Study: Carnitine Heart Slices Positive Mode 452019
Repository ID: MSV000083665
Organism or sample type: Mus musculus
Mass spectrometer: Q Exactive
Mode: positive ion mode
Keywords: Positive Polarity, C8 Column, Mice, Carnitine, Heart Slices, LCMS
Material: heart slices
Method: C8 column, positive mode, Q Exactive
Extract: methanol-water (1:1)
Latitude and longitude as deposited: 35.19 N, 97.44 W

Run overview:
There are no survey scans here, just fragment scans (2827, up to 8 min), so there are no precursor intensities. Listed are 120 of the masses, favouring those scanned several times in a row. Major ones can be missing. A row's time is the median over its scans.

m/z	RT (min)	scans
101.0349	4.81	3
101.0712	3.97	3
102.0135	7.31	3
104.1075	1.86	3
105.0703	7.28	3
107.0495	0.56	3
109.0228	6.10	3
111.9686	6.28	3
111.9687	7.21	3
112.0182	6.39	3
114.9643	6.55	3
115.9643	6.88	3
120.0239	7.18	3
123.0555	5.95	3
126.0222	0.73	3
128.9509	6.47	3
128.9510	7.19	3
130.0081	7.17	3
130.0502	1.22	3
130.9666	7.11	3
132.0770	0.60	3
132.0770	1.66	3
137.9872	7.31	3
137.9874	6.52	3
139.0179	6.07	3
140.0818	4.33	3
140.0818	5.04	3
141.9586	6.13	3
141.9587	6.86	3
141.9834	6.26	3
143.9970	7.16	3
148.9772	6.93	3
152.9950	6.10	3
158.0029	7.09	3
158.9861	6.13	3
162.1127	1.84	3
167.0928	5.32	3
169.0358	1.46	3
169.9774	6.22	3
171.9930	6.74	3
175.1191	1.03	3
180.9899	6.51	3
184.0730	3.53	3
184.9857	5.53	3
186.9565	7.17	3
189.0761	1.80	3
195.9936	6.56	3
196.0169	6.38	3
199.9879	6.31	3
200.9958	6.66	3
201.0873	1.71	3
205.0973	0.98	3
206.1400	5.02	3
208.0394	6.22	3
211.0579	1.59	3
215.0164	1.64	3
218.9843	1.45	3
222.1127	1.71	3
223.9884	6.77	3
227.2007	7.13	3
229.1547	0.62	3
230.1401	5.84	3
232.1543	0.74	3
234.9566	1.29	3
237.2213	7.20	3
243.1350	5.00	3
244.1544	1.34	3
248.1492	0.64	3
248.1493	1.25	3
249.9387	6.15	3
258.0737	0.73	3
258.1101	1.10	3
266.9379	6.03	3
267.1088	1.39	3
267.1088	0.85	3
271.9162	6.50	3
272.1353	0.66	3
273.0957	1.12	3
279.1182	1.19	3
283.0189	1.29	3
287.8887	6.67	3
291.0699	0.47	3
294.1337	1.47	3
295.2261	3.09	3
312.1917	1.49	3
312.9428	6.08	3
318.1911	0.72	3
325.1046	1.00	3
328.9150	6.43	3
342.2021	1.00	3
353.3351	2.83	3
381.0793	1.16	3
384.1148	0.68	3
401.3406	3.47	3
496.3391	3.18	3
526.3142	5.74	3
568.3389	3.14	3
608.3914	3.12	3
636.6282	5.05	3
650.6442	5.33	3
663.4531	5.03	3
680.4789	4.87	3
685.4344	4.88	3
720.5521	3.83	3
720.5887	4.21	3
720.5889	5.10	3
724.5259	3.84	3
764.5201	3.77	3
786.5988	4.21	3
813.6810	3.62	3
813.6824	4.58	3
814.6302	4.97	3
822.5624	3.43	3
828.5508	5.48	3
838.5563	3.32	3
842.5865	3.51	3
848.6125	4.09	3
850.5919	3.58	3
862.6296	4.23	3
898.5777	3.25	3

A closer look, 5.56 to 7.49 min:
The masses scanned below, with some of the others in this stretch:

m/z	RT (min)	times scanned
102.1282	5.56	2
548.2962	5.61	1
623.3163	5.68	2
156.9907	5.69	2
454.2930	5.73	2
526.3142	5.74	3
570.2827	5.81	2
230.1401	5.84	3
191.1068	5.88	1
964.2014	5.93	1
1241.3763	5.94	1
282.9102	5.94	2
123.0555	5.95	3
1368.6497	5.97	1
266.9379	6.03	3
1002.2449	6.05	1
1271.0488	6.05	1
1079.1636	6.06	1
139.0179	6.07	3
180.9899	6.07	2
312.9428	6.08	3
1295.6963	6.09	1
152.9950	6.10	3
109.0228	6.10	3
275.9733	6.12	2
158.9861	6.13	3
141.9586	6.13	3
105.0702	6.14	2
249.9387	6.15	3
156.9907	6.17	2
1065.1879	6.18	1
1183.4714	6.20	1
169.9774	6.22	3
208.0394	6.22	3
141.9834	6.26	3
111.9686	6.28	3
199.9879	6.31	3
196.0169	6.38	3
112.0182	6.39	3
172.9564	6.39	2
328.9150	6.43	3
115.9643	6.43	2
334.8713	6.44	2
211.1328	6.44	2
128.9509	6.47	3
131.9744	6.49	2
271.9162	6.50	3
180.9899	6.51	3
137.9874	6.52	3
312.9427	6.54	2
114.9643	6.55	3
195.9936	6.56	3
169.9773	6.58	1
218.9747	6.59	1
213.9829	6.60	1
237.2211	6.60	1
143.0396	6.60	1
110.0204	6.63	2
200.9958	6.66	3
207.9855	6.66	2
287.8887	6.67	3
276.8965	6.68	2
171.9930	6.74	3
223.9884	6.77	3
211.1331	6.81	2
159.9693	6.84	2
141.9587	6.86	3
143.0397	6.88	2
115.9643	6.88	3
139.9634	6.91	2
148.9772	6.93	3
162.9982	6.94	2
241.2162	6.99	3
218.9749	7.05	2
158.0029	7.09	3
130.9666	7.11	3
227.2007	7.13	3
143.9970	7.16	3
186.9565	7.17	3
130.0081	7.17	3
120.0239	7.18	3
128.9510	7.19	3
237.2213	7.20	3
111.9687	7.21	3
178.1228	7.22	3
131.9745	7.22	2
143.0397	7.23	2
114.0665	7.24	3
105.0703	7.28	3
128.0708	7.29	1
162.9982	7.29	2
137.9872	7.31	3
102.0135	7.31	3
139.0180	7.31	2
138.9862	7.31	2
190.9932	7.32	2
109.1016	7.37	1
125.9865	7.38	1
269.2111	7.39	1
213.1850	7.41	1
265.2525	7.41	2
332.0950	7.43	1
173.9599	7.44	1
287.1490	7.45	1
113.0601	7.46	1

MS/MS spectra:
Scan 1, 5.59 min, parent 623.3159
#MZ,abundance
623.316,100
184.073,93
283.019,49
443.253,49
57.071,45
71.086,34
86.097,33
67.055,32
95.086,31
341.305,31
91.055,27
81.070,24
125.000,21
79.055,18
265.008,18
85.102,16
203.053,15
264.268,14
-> Losses from the precursor: C6H12O6 to 443.253. Low-mass fragments fit 95.086 C7H11+, 91.055 C7H7+, 86.097 C5H12N+, 85.102 C6H13+, 81.070 C6H9+, 79.055 C6H7+, 71.086 C5H11+, 67.055 C5H7+, 57.071 C4H9+. Possible markers: 91.055 (benzyl or tropylium). Tentative formulas, best first: C31H47N2O11+, score 0.35.

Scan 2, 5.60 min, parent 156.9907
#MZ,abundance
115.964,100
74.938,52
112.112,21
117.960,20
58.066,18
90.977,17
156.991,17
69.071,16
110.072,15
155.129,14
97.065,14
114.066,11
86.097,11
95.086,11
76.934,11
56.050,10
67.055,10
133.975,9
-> Reads as inorganic or metal-containing ion. A better scan would help confirm this. Confidence 0.78.

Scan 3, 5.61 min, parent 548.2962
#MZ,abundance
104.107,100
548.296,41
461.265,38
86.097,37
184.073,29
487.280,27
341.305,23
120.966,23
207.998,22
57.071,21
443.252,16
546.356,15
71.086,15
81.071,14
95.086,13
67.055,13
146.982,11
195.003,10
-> A weak lead: LPS 18:0, C24H48NO9P, [M+Na]+. Confidence 0.64.
Peak assignments: 57.071 C4H9+ | 67.055 C5H7+ | 71.086 C5H11+ | 81.071 C6H9+ | 86.097 C5H12N+ | 95.086 C7H11+ | 104.107 C5H14NO+ | 146.982 C2H5NaO4P+ | 195.003 C3H9NaO6P+ | 207.998 C3H8NNaO6P+ | 341.305 C21H41O3+ | 461.265 C21H43NaO7P+ (loss of C3H5NO2) | 487.280 C23H45NaO7P+ (loss of CH3NO2) | 548.296 C24H48NNaO9P+ precursor

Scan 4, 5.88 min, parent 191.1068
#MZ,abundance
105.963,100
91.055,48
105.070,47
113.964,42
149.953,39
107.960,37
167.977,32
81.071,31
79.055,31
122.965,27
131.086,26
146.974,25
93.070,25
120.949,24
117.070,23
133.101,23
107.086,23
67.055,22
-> Best ion formula, uncertain: C12H15O2+. Much of the strong signal is not assigned to this ion.

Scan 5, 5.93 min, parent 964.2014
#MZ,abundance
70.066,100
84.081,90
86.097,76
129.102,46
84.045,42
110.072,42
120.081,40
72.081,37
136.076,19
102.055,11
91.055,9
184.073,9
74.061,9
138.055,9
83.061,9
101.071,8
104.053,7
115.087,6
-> Low-mass fragments fit 120.081 C8H10N+, 115.087 C5H11N2O+, 110.072 C5H8N3+, 102.055 C4H8NO2+, 101.071 C4H9N2O+, 91.055 C7H7+, 86.097 C5H12N+, 84.081 C5H10N+, 84.045 C4H6NO+, 83.061 C4H7N2+, 74.061 C3H8NO+, 72.081 C4H10N+, 70.066 C4H8N+. Possible markers: 120.081 (phenylalanine immonium), 110.072 (histidine immonium), 84.081 (lysine or pipecolate immonium).

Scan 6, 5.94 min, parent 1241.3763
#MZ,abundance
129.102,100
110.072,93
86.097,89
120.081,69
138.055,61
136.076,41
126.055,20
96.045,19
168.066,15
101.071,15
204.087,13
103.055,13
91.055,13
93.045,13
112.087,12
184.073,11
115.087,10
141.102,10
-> Low-mass fragments fit 120.081 C8H10N+, 115.087 C5H11N2O+, 112.087 C5H10N3+, 103.055 C8H7+, 101.071 C4H9N2O+, 96.045 C5H6NO+, 93.045 C5H5N2+, 91.055 C7H7+, 86.097 C5H12N+. Possible markers: 120.081 (phenylalanine immonium).

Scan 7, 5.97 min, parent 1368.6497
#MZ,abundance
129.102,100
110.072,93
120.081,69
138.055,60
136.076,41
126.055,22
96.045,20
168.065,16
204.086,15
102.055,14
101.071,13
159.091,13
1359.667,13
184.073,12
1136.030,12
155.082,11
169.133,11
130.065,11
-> Best ion formula, uncertain: C71H90N11O17+. Confidence 0.52.
Peak assignments: 96.045 C5H6NO+ | 101.071 C4H9N2O+ | 102.055 C4H8NO2+ | 110.072 C5H8N3+ | 120.081 C8H10N+ | 126.055 C6H8NO2+ | 129.102 C6H13N2O+ | 130.065 C9H8N+ | 136.076 C8H10NO+ | 138.055 C7H8NO2+ | 155.082 C7H11N2O2+ | 159.091 C10H11N2+ | 168.065 C8H10NO3+ | 169.133 C9H17N2O+ | 204.086 C8H14NO5+

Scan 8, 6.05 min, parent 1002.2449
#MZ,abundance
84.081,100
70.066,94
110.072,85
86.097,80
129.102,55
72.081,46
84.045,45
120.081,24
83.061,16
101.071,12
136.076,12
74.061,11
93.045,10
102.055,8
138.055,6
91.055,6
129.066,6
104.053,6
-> Low-mass fragments fit 129.066 C5H9N2O2+, 120.081 C8H10N+, 102.055 C4H8NO2+, 101.071 C4H9N2O+, 93.045 C5H5N2+, 91.055 C7H7+, 86.097 C5H12N+, 84.081 C5H10N+, 84.045 C4H6NO+, 83.061 C4H7N2+, 74.061 C3H8NO+, 72.081 C4H10N+, 70.066 C4H8N+. Possible markers: 120.081 (phenylalanine immonium), 86.097 (leucine or isoleucine immonium), 84.081 (lysine or pipecolate immonium).

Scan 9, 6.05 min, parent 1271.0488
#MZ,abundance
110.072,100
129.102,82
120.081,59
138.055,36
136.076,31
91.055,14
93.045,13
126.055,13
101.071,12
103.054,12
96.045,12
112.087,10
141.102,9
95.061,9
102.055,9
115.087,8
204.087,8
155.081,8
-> Low-mass fragments fit 120.081 C8H10N+, 115.087 C5H11N2O+, 103.054 C8H7+, 102.055 C4H8NO2+, 101.071 C4H9N2O+, 95.061 C5H7N2+, 93.045 C5H5N2+, 91.055 C7H7+. Possible markers: 120.081 (phenylalanine immonium).

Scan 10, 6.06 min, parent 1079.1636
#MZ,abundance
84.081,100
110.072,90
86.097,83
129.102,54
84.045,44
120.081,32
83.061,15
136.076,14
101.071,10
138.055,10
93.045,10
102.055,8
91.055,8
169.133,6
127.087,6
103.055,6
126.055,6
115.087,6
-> Low-mass fragments fit 120.081 C8H10N+, 115.087 C5H11N2O+, 110.072 C5H8N3+, 103.055 C8H7+, 102.055 C4H8NO2+, 101.071 C4H9N2O+, 93.045 C5H5N2+, 91.055 C7H7+, 86.097 C5H12N+, 84.081 C5H10N+, 84.045 C4H6NO+, 83.061 C4H7N2+. Possible markers: 120.081 (phenylalanine immonium), 110.072 (histidine immonium), 86.097 (leucine or isoleucine immonium).

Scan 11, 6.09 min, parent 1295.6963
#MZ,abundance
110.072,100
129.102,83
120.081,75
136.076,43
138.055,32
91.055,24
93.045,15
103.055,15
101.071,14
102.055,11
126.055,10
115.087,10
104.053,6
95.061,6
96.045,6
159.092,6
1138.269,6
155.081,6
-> Low-mass fragments fit 159.092 C10H11N2+, 120.081 C8H10N+, 115.087 C5H11N2O+, 110.072 C5H8N3+, 103.055 C8H7+, 102.055 C4H8NO2+, 101.071 C4H9N2O+, 95.061 C5H7N2+, 93.045 C5H5N2+, 91.055 C7H7+. Possible markers: 120.081 (phenylalanine immonium), 110.072 (histidine immonium), 91.055 (benzyl or tropylium).

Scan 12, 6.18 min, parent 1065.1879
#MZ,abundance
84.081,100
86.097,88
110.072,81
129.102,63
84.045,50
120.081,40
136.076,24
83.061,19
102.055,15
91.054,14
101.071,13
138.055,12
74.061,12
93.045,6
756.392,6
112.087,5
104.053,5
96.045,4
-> Low-mass fragments fit 120.081 C8H10N+, 112.087 C5H10N3+, 110.072 C5H8N3+, 102.055 C4H8NO2+, 101.071 C4H9N2O+, 93.045 C5H5N2+, 91.054 C7H7+, 86.097 C5H12N+, 84.081 C5H10N+, 84.045 C4H6NO+, 83.061 C4H7N2+, 74.061 C3H8NO+. Possible markers: 120.081 (phenylalanine immonium), 110.072 (histidine immonium), 86.097 (leucine or isoleucine immonium).

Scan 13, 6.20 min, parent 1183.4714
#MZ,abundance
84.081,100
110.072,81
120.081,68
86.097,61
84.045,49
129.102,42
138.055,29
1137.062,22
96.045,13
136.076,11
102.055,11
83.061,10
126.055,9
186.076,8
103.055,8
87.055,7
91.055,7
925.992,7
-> Low-mass fragments fit 136.076 C8H10NO+, 120.081 C8H10N+, 103.055 C8H7+, 102.055 C4H8NO2+, 96.045 C5H6NO+, 91.055 C7H7+, 87.055 C3H7N2O+, 86.097 C5H12N+, 84.081 C5H10N+, 84.045 C4H6NO+, 83.061 C4H7N2+. Possible markers: 120.081 (phenylalanine immonium), 86.097 (leucine or isoleucine immonium), 84.081 (lysine or pipecolate immonium).

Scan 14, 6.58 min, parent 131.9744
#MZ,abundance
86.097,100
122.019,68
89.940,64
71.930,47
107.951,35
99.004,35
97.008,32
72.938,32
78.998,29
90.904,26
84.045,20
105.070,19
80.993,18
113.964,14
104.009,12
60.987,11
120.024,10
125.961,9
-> Reads as inorganic or metal-containing ion. A better scan would help confirm this. Confidence 0.76.

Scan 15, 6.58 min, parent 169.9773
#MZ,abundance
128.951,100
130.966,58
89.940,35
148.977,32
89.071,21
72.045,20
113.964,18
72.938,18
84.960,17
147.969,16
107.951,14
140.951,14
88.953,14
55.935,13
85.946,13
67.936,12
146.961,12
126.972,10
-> Reads as inorganic or metal-containing ion. Confidence 0.80.

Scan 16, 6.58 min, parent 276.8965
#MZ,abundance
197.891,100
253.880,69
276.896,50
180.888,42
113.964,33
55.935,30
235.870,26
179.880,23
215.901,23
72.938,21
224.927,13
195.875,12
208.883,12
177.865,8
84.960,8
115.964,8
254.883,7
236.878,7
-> Reads as inorganic or metal-containing ion. Confidence 0.80.

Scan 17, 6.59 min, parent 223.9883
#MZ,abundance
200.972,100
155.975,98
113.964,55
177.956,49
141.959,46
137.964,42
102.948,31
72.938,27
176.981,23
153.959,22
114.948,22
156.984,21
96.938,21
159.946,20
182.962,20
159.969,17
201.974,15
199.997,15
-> Reads as inorganic or metal-containing ion. Confidence 0.80.

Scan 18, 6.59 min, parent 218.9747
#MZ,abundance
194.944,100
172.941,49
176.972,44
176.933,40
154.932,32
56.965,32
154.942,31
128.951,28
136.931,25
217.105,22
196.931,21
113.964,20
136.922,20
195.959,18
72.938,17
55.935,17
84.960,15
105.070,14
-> Reads as inorganic or metal-containing ion. Confidence 0.80.

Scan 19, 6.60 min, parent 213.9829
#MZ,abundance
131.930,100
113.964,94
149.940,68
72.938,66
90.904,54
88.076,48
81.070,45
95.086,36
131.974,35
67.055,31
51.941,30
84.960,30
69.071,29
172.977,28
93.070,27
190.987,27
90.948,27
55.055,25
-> Reads as iron adduct ion (FeC6H9N3Cl+). Confidence 0.84.

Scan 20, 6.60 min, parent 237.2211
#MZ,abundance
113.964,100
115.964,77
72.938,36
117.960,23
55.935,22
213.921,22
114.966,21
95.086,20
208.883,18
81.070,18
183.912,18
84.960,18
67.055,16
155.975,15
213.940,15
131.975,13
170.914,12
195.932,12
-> Ion formula C16H29O+; adduct and structure open. Much of the strong signal is not assigned to this ion.

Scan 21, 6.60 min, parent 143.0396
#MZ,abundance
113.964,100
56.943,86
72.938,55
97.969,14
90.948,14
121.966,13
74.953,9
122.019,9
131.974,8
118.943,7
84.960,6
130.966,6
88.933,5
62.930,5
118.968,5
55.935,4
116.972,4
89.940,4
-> Reads as inorganic or metal-containing ion. A better scan would help confirm this. Confidence 0.78.

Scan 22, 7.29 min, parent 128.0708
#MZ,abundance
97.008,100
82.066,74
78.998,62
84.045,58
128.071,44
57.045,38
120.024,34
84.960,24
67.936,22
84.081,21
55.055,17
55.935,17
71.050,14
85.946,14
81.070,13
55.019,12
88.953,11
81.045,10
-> Best ion formula, uncertain: C6H10NO2+. This spectrum alone may not be enough to confirm it.

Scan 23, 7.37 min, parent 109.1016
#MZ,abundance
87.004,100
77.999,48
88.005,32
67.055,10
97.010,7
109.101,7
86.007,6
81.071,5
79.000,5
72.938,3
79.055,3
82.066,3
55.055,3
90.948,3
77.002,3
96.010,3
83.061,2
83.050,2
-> Ion formula C8H13+; adduct and structure open. May be an in-source fragment. Much of the strong signal is not assigned to this ion.

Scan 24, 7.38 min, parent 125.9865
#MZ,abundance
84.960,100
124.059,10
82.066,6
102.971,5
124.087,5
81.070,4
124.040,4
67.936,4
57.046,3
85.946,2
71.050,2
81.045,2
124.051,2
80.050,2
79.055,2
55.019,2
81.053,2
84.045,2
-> No confident match or formula.

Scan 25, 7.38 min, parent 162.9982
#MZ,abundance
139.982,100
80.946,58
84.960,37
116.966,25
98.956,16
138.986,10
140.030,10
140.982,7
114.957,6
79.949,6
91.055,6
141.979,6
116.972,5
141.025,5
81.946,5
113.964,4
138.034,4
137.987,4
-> Reads as inorganic or metal-containing ion. Confidence 0.80.

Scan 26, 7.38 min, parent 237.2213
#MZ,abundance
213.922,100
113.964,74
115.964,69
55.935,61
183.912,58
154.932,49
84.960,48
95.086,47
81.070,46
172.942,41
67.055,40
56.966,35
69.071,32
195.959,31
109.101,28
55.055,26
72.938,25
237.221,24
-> C16H29O+; most likely C16H28O as [M+H]+. No structure assigned. Much of the strong signal is not assigned to this ion.

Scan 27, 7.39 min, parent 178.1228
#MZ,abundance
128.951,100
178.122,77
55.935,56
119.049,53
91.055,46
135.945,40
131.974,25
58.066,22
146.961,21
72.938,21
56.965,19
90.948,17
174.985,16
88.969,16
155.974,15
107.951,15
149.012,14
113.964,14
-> Best ion formula, uncertain: C11H16NO+. This spectrum alone may not be enough to confirm it. Much of the strong signal is not assigned to this ion.

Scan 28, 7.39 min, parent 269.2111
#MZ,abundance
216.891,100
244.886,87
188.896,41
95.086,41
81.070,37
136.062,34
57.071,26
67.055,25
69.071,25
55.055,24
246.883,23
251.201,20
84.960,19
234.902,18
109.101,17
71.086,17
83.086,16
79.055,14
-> Ion formula C16H29O3+; adduct and structure open. Much of the strong signal is not assigned to this ion.

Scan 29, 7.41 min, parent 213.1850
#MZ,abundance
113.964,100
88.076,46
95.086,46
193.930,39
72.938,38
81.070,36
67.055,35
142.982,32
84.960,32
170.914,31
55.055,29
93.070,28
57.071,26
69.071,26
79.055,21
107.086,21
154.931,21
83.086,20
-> Low-mass fragments fit 95.086 C7H11+, 83.086 C6H11+, 81.070 C6H9+, 69.071 C5H9+, 67.055 C5H7+, 57.071 C4H9+, 55.055 C4H7+.

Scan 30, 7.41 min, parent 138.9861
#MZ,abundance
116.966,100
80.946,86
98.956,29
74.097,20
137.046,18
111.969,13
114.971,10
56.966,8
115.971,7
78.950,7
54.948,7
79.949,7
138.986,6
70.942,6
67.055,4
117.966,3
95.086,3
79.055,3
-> Reads as inorganic or metal-containing ion. Confidence 0.80.

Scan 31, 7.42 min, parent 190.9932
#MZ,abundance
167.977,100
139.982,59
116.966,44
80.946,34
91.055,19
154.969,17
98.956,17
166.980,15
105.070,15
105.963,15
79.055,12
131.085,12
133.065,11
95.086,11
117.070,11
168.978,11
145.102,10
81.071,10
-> Reads as inorganic or metal-containing ion. Confidence 0.80.

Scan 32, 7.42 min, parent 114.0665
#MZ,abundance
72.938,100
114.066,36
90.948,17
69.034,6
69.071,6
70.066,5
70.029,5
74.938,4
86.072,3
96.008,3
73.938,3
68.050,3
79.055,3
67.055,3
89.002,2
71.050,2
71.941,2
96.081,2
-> Best ion formula, uncertain: C4H8N3O+. Much of the strong signal is not assigned to this ion.

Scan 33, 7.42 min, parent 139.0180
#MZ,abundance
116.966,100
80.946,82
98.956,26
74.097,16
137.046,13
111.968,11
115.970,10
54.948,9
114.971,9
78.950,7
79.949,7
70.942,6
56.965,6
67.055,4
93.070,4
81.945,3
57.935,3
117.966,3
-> Reads as inorganic or metal-containing ion. Confidence 0.80.

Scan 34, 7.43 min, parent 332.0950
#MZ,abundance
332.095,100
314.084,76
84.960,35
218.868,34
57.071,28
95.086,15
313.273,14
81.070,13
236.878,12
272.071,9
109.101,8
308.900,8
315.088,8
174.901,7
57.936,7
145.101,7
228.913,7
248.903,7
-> [M+Na]+ of C11H19NO9; a weak lead is N-acetylneuraminate, CC(=O)NC1C(O)CC(O)(C(=O)O)OC1C(O)C(O)CO or something close to it. A better scan would help confirm this. Confidence 0.54.
Candidates for C11H19NO9 [M+Na]+, with the chance of each: N-acetylneuraminate, CC(=O)NC1C(O)CC(O)(C(=O)O)OC1C(O)C(O)CO, p=0.31 | CC(O)C(O)C1OC(O)(C(=O)O)CC(O)C1NC(=O)CO, p=0.05 | O=C(CO)NC1C(O)CC(O)(C(=O)O)OC1CC(O)CO, p=0.03 | something else, p=0.61
Peak assignments: 57.071 C4H9+ | 81.070 C6H9+ | 95.086 C7H11+ | 109.101 C8H13+ | 314.084 C11H17NNaO8+ (loss of H2O) | 332.095 C11H19NNaO9+ precursor

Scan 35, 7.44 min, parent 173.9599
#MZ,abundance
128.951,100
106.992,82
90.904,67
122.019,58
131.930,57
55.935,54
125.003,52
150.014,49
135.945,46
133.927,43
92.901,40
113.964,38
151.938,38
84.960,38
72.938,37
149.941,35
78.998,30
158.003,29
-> Reads as inorganic or metal-containing ion. Confidence 0.80.

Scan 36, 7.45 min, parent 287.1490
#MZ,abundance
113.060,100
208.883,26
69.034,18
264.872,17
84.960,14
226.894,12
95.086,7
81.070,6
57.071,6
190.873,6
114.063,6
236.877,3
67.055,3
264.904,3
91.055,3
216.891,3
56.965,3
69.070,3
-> [M+H]+ of C14H22O6; best candidate, uncertain: C=C(C)C(=O)OCCOCCOCCOC(=O)C(=C)C. Confidence 0.55.
Candidates for C14H22O6 [M+H]+, with the chance of each: C=C(C)C(=O)OCCOCCOCCOC(=O)C(=C)C, p=0.55 | something else, p=0.45
Peak assignments: 57.071 C4H9+ | 69.034 C4H5O+ | 81.070 C6H9+ | 95.086 C7H11+ | 113.060 C6H9O2+

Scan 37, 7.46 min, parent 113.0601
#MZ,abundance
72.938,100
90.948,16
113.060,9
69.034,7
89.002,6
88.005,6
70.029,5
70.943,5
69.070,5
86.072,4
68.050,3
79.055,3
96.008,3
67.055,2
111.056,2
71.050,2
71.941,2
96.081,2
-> Best ion formula, uncertain: C6H9O2+. May be an in-source fragment. Much of the strong signal is not assigned to this ion.

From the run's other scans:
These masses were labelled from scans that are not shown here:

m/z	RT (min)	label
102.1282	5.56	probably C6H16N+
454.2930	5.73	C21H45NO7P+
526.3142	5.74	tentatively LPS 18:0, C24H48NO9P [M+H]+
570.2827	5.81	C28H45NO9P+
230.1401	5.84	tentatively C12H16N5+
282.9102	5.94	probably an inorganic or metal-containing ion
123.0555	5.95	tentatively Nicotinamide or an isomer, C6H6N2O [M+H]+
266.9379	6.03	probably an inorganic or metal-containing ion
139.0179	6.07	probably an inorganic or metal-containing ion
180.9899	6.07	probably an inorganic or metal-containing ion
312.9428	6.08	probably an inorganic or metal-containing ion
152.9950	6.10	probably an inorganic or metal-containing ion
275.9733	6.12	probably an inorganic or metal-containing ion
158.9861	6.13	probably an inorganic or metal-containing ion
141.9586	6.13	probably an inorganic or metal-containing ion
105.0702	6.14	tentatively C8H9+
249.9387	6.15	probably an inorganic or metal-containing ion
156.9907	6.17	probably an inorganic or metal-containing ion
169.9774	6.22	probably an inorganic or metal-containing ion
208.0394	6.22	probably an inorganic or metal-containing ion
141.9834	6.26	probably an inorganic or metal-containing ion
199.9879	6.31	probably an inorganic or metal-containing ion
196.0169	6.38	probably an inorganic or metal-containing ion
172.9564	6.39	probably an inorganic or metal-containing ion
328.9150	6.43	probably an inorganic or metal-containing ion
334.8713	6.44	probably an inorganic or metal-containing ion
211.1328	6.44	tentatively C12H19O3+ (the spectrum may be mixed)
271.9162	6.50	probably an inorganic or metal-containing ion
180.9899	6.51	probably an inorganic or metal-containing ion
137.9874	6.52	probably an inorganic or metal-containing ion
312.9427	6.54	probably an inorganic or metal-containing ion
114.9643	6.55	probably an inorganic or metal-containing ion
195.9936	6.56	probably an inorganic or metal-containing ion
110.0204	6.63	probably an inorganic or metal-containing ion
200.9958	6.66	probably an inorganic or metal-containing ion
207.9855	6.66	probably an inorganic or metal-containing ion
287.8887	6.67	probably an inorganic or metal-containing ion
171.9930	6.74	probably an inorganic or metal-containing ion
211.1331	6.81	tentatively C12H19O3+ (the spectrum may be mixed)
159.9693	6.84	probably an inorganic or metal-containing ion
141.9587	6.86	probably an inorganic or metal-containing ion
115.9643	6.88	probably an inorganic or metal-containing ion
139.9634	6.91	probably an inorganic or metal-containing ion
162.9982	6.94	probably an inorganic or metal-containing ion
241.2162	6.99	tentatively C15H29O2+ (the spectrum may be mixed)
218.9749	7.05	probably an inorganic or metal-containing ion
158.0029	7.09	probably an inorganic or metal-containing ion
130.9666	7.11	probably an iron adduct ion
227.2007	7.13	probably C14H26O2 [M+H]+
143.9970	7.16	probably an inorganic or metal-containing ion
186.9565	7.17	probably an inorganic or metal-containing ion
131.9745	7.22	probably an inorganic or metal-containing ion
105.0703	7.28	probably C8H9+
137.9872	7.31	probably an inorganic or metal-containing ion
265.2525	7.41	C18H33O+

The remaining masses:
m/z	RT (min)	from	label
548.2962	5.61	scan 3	tentatively LPS 18:0, C24H48NO9P [M+Na]+
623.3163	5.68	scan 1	unknown
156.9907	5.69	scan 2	probably an inorganic or metal-containing ion
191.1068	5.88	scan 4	tentatively C12H15O2+ (the spectrum may be mixed)
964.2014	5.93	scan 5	unknown
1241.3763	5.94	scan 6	unknown
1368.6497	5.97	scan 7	tentatively C71H90N11O17+
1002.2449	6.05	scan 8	unknown
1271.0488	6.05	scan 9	unknown
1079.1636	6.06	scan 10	unknown
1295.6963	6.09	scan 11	unknown
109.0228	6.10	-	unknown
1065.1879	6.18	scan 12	unknown
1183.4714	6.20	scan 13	unknown
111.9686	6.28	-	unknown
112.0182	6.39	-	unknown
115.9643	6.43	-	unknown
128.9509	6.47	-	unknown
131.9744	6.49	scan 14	probably an inorganic or metal-containing ion
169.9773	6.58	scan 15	probably an inorganic or metal-containing ion
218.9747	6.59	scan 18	probably an inorganic or metal-containing ion
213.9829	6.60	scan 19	probably an iron adduct ion
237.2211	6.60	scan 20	probably C16H29O+ (the spectrum may be mixed)
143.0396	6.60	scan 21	probably an inorganic or metal-containing ion
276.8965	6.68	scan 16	probably an inorganic or metal-containing ion
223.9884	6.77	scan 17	probably an inorganic or metal-containing ion
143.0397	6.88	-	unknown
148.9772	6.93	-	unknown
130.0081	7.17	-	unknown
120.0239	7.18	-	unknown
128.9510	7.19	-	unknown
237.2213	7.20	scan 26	probably C16H28O [M+H]+ (the spectrum may be mixed)
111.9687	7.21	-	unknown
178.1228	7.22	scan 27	tentatively C11H16NO+ (the spectrum may be mixed)
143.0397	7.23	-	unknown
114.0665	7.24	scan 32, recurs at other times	tentatively C4H8N3O+ (the spectrum may be mixed) (perhaps background, or a peak's tail)
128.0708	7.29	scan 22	tentatively C6H10NO2+
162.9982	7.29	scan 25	probably an inorganic or metal-containing ion
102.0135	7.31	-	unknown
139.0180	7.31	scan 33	probably an inorganic or metal-containing ion
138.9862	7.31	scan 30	probably an inorganic or metal-containing ion
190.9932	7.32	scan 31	probably an inorganic or metal-containing ion
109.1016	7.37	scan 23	probably C8H13+ (the spectrum may be mixed)
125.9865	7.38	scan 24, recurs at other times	unknown (perhaps background, or a peak's tail)
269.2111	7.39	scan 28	probably C16H29O3+ (the spectrum may be mixed)
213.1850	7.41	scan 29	unknown
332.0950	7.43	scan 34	tentatively N-acetylneuraminate or an isomer, C11H19NO9 [M+Na]+
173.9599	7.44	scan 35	probably an inorganic or metal-containing ion
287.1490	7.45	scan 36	tentatively C=C(C)C(=O)OCCOCCOCCOC(=O)C(=C)C, C14H22O6 [M+H]+, usually a lab contaminant
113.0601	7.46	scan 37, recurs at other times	tentatively C6H9O2+ (the spectrum may be mixed) (perhaps background, or a peak's tail)